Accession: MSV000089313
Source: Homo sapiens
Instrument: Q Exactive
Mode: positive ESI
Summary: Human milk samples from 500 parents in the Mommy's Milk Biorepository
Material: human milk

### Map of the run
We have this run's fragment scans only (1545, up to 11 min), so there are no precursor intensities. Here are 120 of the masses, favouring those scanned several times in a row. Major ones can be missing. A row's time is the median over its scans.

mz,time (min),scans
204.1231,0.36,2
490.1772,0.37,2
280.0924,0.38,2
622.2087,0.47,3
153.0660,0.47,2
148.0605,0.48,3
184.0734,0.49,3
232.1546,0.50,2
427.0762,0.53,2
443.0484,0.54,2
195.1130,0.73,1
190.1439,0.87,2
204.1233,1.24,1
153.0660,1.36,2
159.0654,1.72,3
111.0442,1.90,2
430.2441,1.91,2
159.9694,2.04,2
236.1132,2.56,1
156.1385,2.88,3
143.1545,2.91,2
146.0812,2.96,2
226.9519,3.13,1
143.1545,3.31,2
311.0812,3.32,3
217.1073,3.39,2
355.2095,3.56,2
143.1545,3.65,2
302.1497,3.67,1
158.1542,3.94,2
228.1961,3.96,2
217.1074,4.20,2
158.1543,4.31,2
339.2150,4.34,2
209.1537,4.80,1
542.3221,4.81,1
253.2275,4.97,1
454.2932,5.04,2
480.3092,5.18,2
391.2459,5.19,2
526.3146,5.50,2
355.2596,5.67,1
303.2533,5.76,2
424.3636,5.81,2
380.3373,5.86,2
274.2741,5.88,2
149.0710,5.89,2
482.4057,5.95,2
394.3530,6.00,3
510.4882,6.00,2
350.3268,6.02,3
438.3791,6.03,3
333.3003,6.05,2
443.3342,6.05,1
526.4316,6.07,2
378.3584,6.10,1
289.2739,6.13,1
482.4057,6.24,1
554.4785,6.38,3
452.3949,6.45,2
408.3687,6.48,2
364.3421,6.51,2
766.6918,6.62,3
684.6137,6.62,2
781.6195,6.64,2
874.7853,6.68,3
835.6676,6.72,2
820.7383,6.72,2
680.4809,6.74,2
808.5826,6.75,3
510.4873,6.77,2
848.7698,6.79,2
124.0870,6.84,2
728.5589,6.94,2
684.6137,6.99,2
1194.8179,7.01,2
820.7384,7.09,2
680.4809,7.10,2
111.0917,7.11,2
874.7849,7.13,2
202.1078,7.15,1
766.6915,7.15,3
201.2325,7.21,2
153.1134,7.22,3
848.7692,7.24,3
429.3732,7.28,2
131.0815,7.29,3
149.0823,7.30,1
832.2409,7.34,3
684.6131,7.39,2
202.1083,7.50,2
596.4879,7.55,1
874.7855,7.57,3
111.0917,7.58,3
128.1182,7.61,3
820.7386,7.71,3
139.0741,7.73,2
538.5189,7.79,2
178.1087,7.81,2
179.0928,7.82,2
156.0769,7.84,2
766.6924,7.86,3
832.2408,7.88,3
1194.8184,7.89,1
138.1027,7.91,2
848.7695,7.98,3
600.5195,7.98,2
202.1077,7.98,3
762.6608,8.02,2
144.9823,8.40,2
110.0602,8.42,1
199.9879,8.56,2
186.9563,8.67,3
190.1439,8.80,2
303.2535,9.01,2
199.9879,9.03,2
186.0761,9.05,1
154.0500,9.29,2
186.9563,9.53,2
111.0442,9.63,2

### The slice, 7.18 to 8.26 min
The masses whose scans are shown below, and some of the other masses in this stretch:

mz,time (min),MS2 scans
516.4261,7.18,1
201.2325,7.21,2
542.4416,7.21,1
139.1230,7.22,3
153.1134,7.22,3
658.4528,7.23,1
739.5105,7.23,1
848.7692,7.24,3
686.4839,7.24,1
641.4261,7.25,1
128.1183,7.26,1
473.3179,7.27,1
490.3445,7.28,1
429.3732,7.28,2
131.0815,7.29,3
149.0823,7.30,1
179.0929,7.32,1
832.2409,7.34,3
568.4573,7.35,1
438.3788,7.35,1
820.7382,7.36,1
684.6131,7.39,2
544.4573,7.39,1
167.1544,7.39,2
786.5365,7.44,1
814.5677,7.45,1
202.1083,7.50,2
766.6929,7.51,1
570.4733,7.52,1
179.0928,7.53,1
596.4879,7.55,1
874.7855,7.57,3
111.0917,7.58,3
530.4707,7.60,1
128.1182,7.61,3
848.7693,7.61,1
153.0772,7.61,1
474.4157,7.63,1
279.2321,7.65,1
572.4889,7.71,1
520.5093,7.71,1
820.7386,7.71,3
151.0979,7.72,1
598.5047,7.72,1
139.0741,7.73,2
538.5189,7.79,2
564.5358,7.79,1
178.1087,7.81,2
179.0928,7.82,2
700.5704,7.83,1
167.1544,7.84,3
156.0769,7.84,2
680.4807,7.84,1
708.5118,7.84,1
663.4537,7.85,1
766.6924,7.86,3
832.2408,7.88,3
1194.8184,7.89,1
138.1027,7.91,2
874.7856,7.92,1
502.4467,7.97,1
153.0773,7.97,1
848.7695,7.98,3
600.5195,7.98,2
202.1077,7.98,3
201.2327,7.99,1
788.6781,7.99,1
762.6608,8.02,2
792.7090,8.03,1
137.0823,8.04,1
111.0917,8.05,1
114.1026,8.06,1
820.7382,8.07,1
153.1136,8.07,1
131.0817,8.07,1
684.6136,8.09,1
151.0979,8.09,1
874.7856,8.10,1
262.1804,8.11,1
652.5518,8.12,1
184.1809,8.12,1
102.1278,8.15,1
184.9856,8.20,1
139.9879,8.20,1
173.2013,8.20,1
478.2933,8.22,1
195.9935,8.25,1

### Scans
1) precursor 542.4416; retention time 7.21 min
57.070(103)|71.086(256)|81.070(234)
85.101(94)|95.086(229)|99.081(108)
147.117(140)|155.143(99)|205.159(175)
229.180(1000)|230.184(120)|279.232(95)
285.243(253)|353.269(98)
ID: C31H60NO6+; most likely C31H56O6 as [M+NH4]+. No structure assigned.
Peak assignments: 57.070 C4H9+; 71.086 C5H11+; 81.070 C6H9+; 85.101 C6H13+; 95.086 C7H11+; 99.081 C6H11O+; 147.117 C11H15+; 155.143 C10H19O+; 205.159 C14H21O+; 229.180 C13H25O3+; 279.232 C18H31O2+; 285.243 C17H33O3+; 353.269 C21H37O4+

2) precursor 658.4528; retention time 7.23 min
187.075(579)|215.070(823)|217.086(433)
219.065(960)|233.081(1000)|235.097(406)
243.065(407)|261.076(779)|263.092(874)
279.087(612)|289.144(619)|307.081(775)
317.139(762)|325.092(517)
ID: Tentative composition C35H64NO10+.
Peak assignments: 187.075 C12H11O2+; 215.070 C13H11O3+; 217.086 C13H13O3+; 219.065 C12H11O4+; 233.081 C13H13O4+; 235.097 C13H15O4+; 243.065 C14H11O4+; 261.076 C14H13O5+; 263.092 C14H15O5+; 279.087 C14H15O6+; 289.144 C17H21O4+; 307.081 C15H15O7+; 317.139 C18H21O5+; 325.092 C15H17O8+

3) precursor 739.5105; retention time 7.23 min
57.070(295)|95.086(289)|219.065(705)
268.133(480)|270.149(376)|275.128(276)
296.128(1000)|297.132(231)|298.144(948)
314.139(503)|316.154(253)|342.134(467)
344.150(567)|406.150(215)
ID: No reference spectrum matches. No formula scored well. Low-mass fragments fit 95.086 C7H11+, 57.070 C4H9+.

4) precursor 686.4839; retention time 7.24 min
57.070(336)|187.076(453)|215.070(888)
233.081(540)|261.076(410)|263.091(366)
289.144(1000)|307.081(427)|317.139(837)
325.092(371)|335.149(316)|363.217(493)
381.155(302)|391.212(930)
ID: Tentative composition C37H68NO10+. This scan alone may not settle the call.
Peak assignments: 57.070 C4H9+; 187.076 C12H11O2+; 215.070 C13H11O3+; 233.081 C13H13O4+; 261.076 C14H13O5+; 263.091 C14H15O5+; 289.144 C17H21O4+; 307.081 C15H15O7+; 317.139 C18H21O5+; 325.092 C15H17O8+; 335.149 C18H23O6+; 363.217 C21H31O5+

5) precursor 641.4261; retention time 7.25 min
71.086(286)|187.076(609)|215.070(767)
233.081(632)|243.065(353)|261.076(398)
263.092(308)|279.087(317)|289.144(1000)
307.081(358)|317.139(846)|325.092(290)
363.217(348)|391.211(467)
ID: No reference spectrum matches. No formula scored well. Low-mass fragments fit 71.086 C5H11+.

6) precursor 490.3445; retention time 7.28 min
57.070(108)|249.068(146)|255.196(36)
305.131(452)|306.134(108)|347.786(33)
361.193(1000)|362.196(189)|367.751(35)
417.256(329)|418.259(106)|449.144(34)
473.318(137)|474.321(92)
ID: Tentative composition C29H49NO3P+. This scan alone may not settle the call.
Candidates for C29H45O3P [M+NH4]+, with the chance of each: bis(2,4-ditert-butylphenyl) methyl phosphite, COP(Oc1ccc(C(C)(C)C)cc1C(C)(C)C)Oc1ccc(C(C)(C)C)cc1C(C)(C)C (0.29); CC(C)(C)c1ccc(OP(C)(=O)Oc2ccc(C(C)(C)C)cc2C(C)(C)C)c(C(C)(C)C)c1 (0.08); something else (0.63)
Peak assignments: 57.070 C4H9+; 249.068 C13H14O3P+; 305.131 C17H22O3P+; 361.193 C21H30O3P+; 417.256 C25H38O3P+ (C4H11N lost); 473.318 C29H46O3P+ (NH3 lost)

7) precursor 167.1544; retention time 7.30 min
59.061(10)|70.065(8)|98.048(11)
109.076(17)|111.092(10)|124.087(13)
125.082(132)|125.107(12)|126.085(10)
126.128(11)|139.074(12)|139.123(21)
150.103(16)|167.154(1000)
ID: Tentative composition C10H19N2+. This scan alone may not settle the call.

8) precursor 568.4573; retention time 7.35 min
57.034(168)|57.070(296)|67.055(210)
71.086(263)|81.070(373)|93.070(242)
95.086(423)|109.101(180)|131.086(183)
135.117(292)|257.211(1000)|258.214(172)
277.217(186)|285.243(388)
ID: Tentative composition C33H62NO6+.
Peak assignments: 57.034 C3H5O+; 57.070 C4H9+; 67.055 C5H7+; 71.086 C5H11+; 81.070 C6H9+; 93.070 C7H9+; 95.086 C7H11+; 109.101 C8H13+; 131.086 C10H11+; 135.117 C10H15+; 257.211 C15H29O3+; 277.217 C18H29O2+; 285.243 C17H33O3+

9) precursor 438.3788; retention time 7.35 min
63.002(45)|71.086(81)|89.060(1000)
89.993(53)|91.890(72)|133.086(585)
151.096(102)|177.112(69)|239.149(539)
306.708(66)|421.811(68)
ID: C23H52NO6+; most likely C23H48O6 as [M+NH4]+. No structure assigned.
Candidates for C23H48O6 [M+NH4]+, with the chance of each: 2-[2-[2-[2-(2-tridecoxyethoxy)ethoxy]ethoxy]ethoxy]ethanol, CCCCCCCCCCCCCOCCOCCOCCOCCOCCO (0.13); CCCCCCCCCCCC(C)OCCOCCOCCOCCOCCO (in silico) (0.08); CCCCCCCC(CCCCC)OCCOCCOCCOCCOCCO (0.03); something else (0.76)
Peak assignments: 71.086 C5H11+; 151.096 C6H15O4+; 239.149 C10H23O6+

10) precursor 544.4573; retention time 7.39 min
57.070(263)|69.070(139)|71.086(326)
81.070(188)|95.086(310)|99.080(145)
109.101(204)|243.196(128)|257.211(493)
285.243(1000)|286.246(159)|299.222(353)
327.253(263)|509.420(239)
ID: Tentative composition C31H62NO6+.
Peak assignments: 57.070 C4H9+; 69.070 C5H9+; 71.086 C5H11+; 81.070 C6H9+; 95.086 C7H11+; 99.080 C6H11O+; 109.101 C8H13+; 243.196 C14H27O3+; 257.211 C15H29O3+; 285.243 C17H33O3+; 299.222 C17H31O4+; 327.253 C19H35O4+; 509.420 C31H57O5+ (H2O + NH3 lost)

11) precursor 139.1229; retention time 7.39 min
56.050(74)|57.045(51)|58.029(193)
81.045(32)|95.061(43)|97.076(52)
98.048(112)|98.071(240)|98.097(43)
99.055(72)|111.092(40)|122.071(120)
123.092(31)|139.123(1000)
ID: Tentative composition C8H15N2+. This spectrum alone may not be enough to confirm it.

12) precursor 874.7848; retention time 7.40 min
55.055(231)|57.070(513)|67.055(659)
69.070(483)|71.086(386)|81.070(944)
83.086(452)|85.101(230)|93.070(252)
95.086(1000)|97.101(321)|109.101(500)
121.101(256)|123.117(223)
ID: Tentative composition C55H104NO6+.
Peak assignments: 55.055 C4H7+; 57.070 C4H9+; 67.055 C5H7+; 69.070 C5H9+; 71.086 C5H11+; 81.070 C6H9+; 83.086 C6H11+; 85.101 C6H13+; 93.070 C7H9+; 95.086 C7H11+; 97.101 C7H13+; 109.101 C8H13+; 121.101 C9H13+; 123.117 C9H15+

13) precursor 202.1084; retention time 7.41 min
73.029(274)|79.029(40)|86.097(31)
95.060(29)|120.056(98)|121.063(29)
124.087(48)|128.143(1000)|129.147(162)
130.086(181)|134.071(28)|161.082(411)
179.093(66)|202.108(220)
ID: Composition C10H12N5+; not identified further. This scan alone may not settle the call. Much of the strong signal is not assigned to this ion.

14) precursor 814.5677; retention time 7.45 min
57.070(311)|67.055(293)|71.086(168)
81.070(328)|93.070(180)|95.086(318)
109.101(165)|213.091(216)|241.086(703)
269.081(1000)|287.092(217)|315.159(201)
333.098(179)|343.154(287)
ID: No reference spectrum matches. No formula scored well. Low-mass fragments fit 109.101 C8H13+, 95.086 C7H11+, 93.070 C7H9+, 81.070 C6H9+, 71.086 C5H11+, 67.055 C5H7+, 57.070 C4H9+.

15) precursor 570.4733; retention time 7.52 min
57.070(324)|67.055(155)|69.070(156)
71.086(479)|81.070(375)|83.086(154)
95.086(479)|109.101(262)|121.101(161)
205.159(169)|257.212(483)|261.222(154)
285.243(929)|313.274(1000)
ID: Tentative composition C33H64NO6+.
Peak assignments: 57.070 C4H9+; 67.055 C5H7+; 69.070 C5H9+; 71.086 C5H11+; 81.070 C6H9+; 83.086 C6H11+; 95.086 C7H11+; 109.101 C8H13+; 121.101 C9H13+; 205.159 C14H21O+; 257.212 C15H29O3+; 261.222 C18H29O+; 285.243 C17H33O3+; 313.274 C19H37O3+

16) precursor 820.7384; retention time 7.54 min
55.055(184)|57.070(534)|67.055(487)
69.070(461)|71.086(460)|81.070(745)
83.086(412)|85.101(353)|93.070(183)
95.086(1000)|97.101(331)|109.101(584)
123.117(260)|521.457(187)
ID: C51H98NO6+; most likely C51H94O6 as [M+NH4]+. No structure assigned.
Peak assignments: 55.055 C4H7+; 57.070 C4H9+; 67.055 C5H7+; 69.070 C5H9+; 71.086 C5H11+; 81.070 C6H9+; 83.086 C6H11+; 85.101 C6H13+; 93.070 C7H9+; 95.086 C7H11+; 97.101 C7H13+; 109.101 C8H13+; 123.117 C9H15+; 521.457 C33H61O4+

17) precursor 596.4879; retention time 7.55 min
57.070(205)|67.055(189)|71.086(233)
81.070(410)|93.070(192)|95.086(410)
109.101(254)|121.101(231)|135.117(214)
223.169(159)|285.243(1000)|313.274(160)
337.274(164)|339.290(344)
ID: Tentative composition C35H66NO6+. This scan alone may not settle the call.
Peak assignments: 57.070 C4H9+; 67.055 C5H7+; 71.086 C5H11+; 81.070 C6H9+; 93.070 C7H9+; 95.086 C7H11+; 109.101 C8H13+; 121.101 C9H13+; 135.117 C10H15+; 223.169 C14H23O2+; 285.243 C17H33O3+; 313.274 C19H37O3+; 337.274 C21H37O3+; 339.290 C21H39O3+

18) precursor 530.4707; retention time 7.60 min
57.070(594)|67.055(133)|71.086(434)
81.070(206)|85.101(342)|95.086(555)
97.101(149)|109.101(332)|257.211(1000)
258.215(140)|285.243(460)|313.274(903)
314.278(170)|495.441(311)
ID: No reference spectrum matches. No formula scored well. Low-mass fragments fit 109.101 C8H13+, 97.101 C7H13+, 95.086 C7H11+, 85.101 C6H13+, 81.070 C6H9+, 71.086 C5H11+, 67.055 C5H7+.

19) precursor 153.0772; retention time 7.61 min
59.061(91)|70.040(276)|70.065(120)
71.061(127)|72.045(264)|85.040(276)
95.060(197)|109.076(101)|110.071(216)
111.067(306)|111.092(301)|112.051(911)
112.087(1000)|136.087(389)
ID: Tentative composition C6H9N4O+.
Peak assignments: 59.061 C2H7N2+ (C4H2N2O lost); 70.065 C4H8N+ (C2HN3O lost); 71.061 C3H7N2+ (C3H2N2O lost); 72.045 C3H6NO+ (C3H3N3 lost); 85.040 C3H5N2O+ (C3H4N2 lost); 95.060 C5H7N2+ (CH2N2O lost); 110.071 C5H8N3+ (HNCO lost); 111.067 C4H7N4+ (C2H2O lost); 112.051 C4H6N3O+ (C2H3N lost)

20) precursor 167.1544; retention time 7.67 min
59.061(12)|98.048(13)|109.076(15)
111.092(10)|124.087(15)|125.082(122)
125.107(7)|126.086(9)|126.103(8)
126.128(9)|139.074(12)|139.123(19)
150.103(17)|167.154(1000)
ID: Tentative composition C10H19N2+. This ion alone may not settle the call.

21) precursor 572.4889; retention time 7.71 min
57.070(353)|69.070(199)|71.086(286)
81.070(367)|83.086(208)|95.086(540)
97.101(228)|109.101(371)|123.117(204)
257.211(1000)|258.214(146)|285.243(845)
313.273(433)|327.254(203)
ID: Tentative composition C33H66NO6+.
Peak assignments: 57.070 C4H9+; 69.070 C5H9+; 71.086 C5H11+; 81.070 C6H9+; 83.086 C6H11+; 95.086 C7H11+; 97.101 C7H13+; 109.101 C8H13+; 123.117 C9H15+; 257.211 C15H29O3+; 285.243 C17H33O3+; 313.273 C19H37O3+; 327.254 C19H35O4+

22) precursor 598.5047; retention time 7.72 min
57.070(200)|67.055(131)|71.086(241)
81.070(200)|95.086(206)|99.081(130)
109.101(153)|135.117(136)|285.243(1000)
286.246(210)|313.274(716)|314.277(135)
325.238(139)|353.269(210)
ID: Tentative composition C35H68NO6+.
Peak assignments: 57.070 C4H9+; 67.055 C5H7+; 71.086 C5H11+; 81.070 C6H9+; 95.086 C7H11+; 99.081 C6H11O+; 109.101 C8H13+; 135.117 C10H15+; 285.243 C17H33O3+; 313.274 C19H37O3+; 325.238 C19H33O4+; 353.269 C21H37O4+

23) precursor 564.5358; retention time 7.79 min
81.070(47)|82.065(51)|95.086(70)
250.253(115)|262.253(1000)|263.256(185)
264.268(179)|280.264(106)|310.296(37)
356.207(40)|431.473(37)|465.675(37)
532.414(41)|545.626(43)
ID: Tentatively the lipid Cer 36:2;O2 (C36H69NO3, [M+H]+).
Peak assignments: 81.070 C6H9+; 82.065 C5H8N+; 95.086 C7H11+; 250.253 C17H32N+; 262.253 C18H32N+; 264.268 C18H34N+; 280.264 C18H34NO+

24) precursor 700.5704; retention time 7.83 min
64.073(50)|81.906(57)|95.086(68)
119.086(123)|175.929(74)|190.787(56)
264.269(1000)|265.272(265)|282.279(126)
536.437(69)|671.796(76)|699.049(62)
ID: hexosylceramide; HexCer 18:1;O2/16:0; C40H77NO8; [M+H]+. Double-bond positions are not determined.
Peak assignments: 95.086 C7H11+; 119.086 C9H11+; 264.269 C18H34N+; 282.279 C18H36NO+

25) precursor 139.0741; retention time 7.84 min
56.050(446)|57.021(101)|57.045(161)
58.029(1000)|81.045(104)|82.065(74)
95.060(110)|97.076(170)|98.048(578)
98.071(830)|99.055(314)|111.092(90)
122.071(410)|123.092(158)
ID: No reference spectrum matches. No formula scored well. Low-mass fragments fit 122.071 C6H8N3+, 99.055 C4H7N2O+, 98.071 C4H8N3+, 97.076 C5H9N2+, 95.060 C5H7N2+, 82.065 C5H8N+, 81.045 C4H5N2+.

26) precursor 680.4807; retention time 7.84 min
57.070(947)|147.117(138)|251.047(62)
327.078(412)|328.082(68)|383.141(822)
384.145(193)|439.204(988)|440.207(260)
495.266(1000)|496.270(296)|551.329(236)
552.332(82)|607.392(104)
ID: C42H67NO4P+; most likely C42H63O4P as [M+NH4]+. No structure assigned.
Peak assignments: 57.070 C4H9+; 147.117 C11H15+; 251.047 C12H12O4P+; 327.078 C18H16O4P+; 383.141 C22H24O4P+; 439.204 C26H32O4P+; 495.266 C30H40O4P+; 551.329 C34H48O4P+; 607.392 C38H56O4P+ (C4H11N lost)

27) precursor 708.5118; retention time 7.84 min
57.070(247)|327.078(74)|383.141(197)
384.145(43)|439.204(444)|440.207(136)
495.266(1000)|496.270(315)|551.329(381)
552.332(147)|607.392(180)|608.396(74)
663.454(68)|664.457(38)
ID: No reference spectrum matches. Candidate ion formulas, none certain: C44H71NO4P+, score 0.10. Low-mass fragments fit 57.070 C4H9+.

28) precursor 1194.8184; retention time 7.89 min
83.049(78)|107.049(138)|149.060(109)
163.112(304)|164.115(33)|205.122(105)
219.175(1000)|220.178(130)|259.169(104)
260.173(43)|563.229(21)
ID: [M+NH4]+ of C73H108O12; a weak lead is Antioxidant 1010, CC(C)(C)c1cc(CCC(=O)OCC(COC(=O)CCc2cc(C(C)(C)C)c(O)c(C(C)(C)C)c2)(COC(=O)CCc2cc(C(C)(C)C)c(O)c(C(C)(C)C)c2)COC(=O)CCc2cc(C(C)(C)C)c(O)c(C(C)(C)C)c2)cc(C(C)(C)C)c1O or something close to it.
Candidates for C73H108O12 [M+NH4]+, with the chance of each: Antioxidant 1010, CC(C)(C)c1cc(CCC(=O)OCC(COC(=O)CCc2cc(C(C)(C)C)c(O)c(C(C)(C)C)c2)(COC(=O)CCc2cc(C(C)(C)C)c(O)c(C(C)(C)C)c2)COC(=O)CCc2cc(C(C)(C)C)c(O)c(C(C)(C)C)c2)cc(C(C)(C)C)c1O (0.46); something else (0.54)
Peak assignments: 83.049 C5H7O+; 107.049 C7H7O+; 149.060 C9H9O2+; 163.112 C11H15O+; 205.122 C13H17O2+; 219.175 C15H23O+; 259.169 C17H23O2+

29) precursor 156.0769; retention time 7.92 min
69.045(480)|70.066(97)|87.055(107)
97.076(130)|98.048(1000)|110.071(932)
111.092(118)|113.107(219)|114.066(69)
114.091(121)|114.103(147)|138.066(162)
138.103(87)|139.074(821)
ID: Likely histidine, NC(Cc1c[nH]cn1)C(=O)O (C6H9N3O2, [M+H]+).
Candidates for C6H9N3O2 [M+H]+, with the chance of each: histidine, NC(Cc1c[nH]cn1)C(=O)O (0.76); something else (0.24)
Peak assignments: 69.045 C3H5N2+ (C3H5NO2 lost); 70.066 C4H8N+ (C2H2N2O2 lost); 87.055 C3H7N2O+ (C3H3NO lost); 97.076 C5H9N2+ (CHNO2 lost); 110.071 C5H8N3+ histidine immonium; 114.066 C4H8N3O+ (C2H2O lost); 138.066 C6H8N3O+ (H2O lost); 139.074 C6H9N3O+•

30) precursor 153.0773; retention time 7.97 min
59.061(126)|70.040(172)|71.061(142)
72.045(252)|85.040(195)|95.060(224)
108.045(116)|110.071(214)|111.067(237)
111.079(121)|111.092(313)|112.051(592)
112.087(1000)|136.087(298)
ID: Tentative composition C6H9N4O+.
Peak assignments: 59.061 C2H7N2+ (C4H2N2O lost); 71.061 C3H7N2+ (C3H2N2O lost); 72.045 C3H6NO+ (C3H3N3 lost); 85.040 C3H5N2O+ (C3H4N2 lost); 95.060 C5H7N2+ (CH2N2O lost); 110.071 C5H8N3+ (HNCO lost); 111.067 C4H7N4+ (C2H2O lost); 112.051 C4H6N3O+ (C2H3N lost)

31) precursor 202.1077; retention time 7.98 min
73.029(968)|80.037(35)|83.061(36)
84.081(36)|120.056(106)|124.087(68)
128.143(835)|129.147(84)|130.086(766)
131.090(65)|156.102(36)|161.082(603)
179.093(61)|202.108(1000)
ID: Composition C9H16NO4+; not identified further. This scan alone may not settle the call.
Peak assignments: 73.029 C3H5O2+; 130.086 C6H12NO2+ (C3H4O2 lost); 202.108 C9H16NO4+ (precursor)

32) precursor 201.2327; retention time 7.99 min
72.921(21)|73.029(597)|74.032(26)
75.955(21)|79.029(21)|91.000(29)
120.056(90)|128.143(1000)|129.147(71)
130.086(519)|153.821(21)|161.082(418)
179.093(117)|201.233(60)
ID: Tentative composition C12H29N2+. This spectrum alone may not be enough to confirm it. Much of the strong signal is not assigned to this ion.

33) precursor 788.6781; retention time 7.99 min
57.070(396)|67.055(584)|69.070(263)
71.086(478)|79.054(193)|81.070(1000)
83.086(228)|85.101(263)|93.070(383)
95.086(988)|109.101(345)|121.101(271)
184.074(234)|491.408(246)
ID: C49H90NO6+; most likely C49H86O6 as [M+NH4]+. No structure assigned.
Peak assignments: 57.070 C4H9+; 67.055 C5H7+; 69.070 C5H9+; 71.086 C5H11+; 79.054 C6H7+; 81.070 C6H9+; 83.086 C6H11+; 85.101 C6H13+; 93.070 C7H9+; 95.086 C7H11+; 109.101 C8H13+; 121.101 C9H13+

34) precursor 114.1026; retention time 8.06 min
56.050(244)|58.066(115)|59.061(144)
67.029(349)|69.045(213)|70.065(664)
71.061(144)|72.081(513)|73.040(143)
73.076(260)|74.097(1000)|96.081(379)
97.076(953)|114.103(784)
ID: Composition C5H12N3+; not identified further.
Peak assignments: 56.050 C3H6N+ (C2H6N2 lost); 58.066 C3H8N+ (C2H4N2 lost); 59.061 C2H7N2+ (C3H5N lost); 69.045 C3H5N2+ (C2H7N lost); 70.065 C4H8N+ (CH4N2 lost); 71.061 C3H7N2+ (C2H5N lost); 72.081 C4H10N+ (CH2N2 lost); 73.076 C3H9N2+ (C2H3N lost); 74.097 C4H12N+ (CN2 lost); 97.076 C5H9N2+ (NH3 lost); 114.103 C5H12N3+ (precursor)

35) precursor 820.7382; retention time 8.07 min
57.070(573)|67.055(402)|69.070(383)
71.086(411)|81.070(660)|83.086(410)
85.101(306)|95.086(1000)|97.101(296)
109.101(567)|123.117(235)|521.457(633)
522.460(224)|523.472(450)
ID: C51H98NO6+; most likely C51H94O6 as [M+NH4]+. No structure assigned.
Peak assignments: 57.070 C4H9+; 67.055 C5H7+; 69.070 C5H9+; 71.086 C5H11+; 81.070 C6H9+; 83.086 C6H11+; 85.101 C6H13+; 95.086 C7H11+; 97.101 C7H13+; 109.101 C8H13+; 123.117 C9H15+; 521.457 C33H61O4+; 523.472 C33H63O4+

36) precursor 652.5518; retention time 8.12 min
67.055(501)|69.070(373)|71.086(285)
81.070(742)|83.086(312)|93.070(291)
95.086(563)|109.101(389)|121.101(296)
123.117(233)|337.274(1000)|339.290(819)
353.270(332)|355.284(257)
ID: Composition C39H74NO6+; not identified further.
Peak assignments: 67.055 C5H7+; 69.070 C5H9+; 71.086 C5H11+; 81.070 C6H9+; 83.086 C6H11+; 93.070 C7H9+; 95.086 C7H11+; 109.101 C8H13+; 121.101 C9H13+; 123.117 C9H15+; 337.274 C21H37O3+; 339.290 C21H39O3+; 353.270 C21H37O4+; 355.284 C21H39O4+

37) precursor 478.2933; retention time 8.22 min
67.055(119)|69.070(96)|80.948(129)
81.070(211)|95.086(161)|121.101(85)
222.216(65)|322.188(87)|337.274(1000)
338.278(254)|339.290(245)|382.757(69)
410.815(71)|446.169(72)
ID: Lipid: LPE 18:2 (C23H44NO7P, [M+H]+). Double-bond position and branching are not determined.
Peak assignments: 67.055 C5H7+; 69.070 C5H9+; 81.070 C6H9+; 95.086 C7H11+; 121.101 C9H13+; 337.274 C21H37O3+; 339.290 C21H39O3+

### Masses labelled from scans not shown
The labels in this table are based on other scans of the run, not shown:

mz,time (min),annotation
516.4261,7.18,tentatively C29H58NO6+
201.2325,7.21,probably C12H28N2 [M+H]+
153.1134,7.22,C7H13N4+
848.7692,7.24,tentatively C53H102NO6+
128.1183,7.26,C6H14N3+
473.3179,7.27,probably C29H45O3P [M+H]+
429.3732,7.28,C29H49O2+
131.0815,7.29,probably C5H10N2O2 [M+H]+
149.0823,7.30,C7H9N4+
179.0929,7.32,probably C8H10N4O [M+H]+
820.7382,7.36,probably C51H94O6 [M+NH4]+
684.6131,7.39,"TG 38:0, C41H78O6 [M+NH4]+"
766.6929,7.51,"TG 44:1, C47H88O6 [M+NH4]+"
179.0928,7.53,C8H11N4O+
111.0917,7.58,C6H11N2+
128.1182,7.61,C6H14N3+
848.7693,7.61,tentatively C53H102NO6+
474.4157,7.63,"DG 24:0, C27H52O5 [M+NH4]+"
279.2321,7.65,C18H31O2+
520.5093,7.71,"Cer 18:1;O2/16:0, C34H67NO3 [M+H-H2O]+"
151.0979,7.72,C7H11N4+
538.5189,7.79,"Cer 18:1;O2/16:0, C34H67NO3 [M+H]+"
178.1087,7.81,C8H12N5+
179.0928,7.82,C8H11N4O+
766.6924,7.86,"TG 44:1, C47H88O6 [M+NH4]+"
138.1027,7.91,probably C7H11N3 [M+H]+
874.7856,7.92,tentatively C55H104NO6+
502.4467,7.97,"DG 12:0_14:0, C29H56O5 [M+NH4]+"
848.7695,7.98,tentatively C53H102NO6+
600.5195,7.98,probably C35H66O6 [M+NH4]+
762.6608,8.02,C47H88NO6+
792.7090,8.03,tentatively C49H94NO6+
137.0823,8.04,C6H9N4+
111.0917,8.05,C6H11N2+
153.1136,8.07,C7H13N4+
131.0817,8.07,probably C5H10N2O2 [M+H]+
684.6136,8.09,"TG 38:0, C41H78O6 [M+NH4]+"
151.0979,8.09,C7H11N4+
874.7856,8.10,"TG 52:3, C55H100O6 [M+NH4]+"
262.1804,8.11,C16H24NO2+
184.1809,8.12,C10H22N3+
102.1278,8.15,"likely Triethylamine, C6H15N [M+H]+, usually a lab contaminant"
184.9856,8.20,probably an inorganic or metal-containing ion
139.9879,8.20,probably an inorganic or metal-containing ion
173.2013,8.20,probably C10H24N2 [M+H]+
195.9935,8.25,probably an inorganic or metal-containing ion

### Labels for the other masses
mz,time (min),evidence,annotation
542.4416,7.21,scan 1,probably C31H56O6 [M+NH4]+
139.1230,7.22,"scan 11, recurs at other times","tentatively C8H15N2+ (perhaps background, or a peak's tail)"
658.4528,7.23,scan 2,tentatively C35H64NO10+
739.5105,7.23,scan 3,unlabelled
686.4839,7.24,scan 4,tentatively C37H68NO10+
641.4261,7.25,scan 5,unlabelled
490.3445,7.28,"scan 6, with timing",probably [M+NH4]+ of the molecule that gives 473.3179 (C29H45O3P)
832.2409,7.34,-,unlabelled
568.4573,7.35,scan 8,tentatively C33H62NO6+
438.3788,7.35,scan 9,probably C23H48O6 [M+NH4]+
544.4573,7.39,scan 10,tentatively C31H62NO6+
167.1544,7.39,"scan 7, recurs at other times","tentatively C10H19N2+ (perhaps background, or a peak's tail)"
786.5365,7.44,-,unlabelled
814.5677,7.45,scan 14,unlabelled
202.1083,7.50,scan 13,probably C10H12N5+ (the spectrum may be mixed)
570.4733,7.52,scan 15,tentatively C33H64NO6+
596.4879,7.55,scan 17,tentatively C35H66NO6+
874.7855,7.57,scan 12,tentatively C55H104NO6+
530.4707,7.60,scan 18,unlabelled
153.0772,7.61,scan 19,tentatively C6H9N4O+
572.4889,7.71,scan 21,tentatively C33H66NO6+
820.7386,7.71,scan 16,probably C51H94O6 [M+NH4]+
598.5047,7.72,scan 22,tentatively C35H68NO6+
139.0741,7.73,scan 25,unlabelled
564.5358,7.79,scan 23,"tentatively Cer 36:2;O2, C36H69NO3 [M+H]+"
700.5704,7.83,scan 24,"HexCer 18:1;O2/16:0, C40H77NO8 [M+H]+"
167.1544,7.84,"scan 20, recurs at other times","tentatively C10H19N2+ (perhaps background, or a peak's tail)"
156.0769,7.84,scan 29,"likely histidine, C6H9N3O2 [M+H]+"
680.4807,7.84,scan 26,probably C42H63O4P [M+NH4]+
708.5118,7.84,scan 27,unlabelled
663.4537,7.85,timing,probably [M+H]+ of the molecule that gives 680.4807 (C42H63O4P)
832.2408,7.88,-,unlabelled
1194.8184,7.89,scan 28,"tentatively Antioxidant 1010 or an isomer, C73H108O12 [M+NH4]+, usually a lab contaminant"
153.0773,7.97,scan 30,tentatively C6H9N4O+
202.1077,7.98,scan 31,probably C9H16NO4+
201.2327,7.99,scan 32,tentatively C12H29N2+ (the spectrum may be mixed)
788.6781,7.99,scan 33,probably C49H86O6 [M+NH4]+
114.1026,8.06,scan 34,C5H12N3+
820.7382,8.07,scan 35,probably C51H94O6 [M+NH4]+
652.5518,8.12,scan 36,C39H74NO6+
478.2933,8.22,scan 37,"LPE 18:2, C23H44NO7P [M+H]+"

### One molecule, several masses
- At 7.27 min, 2 masses probably come from one molecule, C29H45O3P: 473.3179 [M+H]+ and 490.3445 [M+NH4]+.
- At 7.84 min, 2 masses probably come from one molecule, C42H63O4P: 680.4807 [M+NH4]+ and 663.4537 [M+H]+.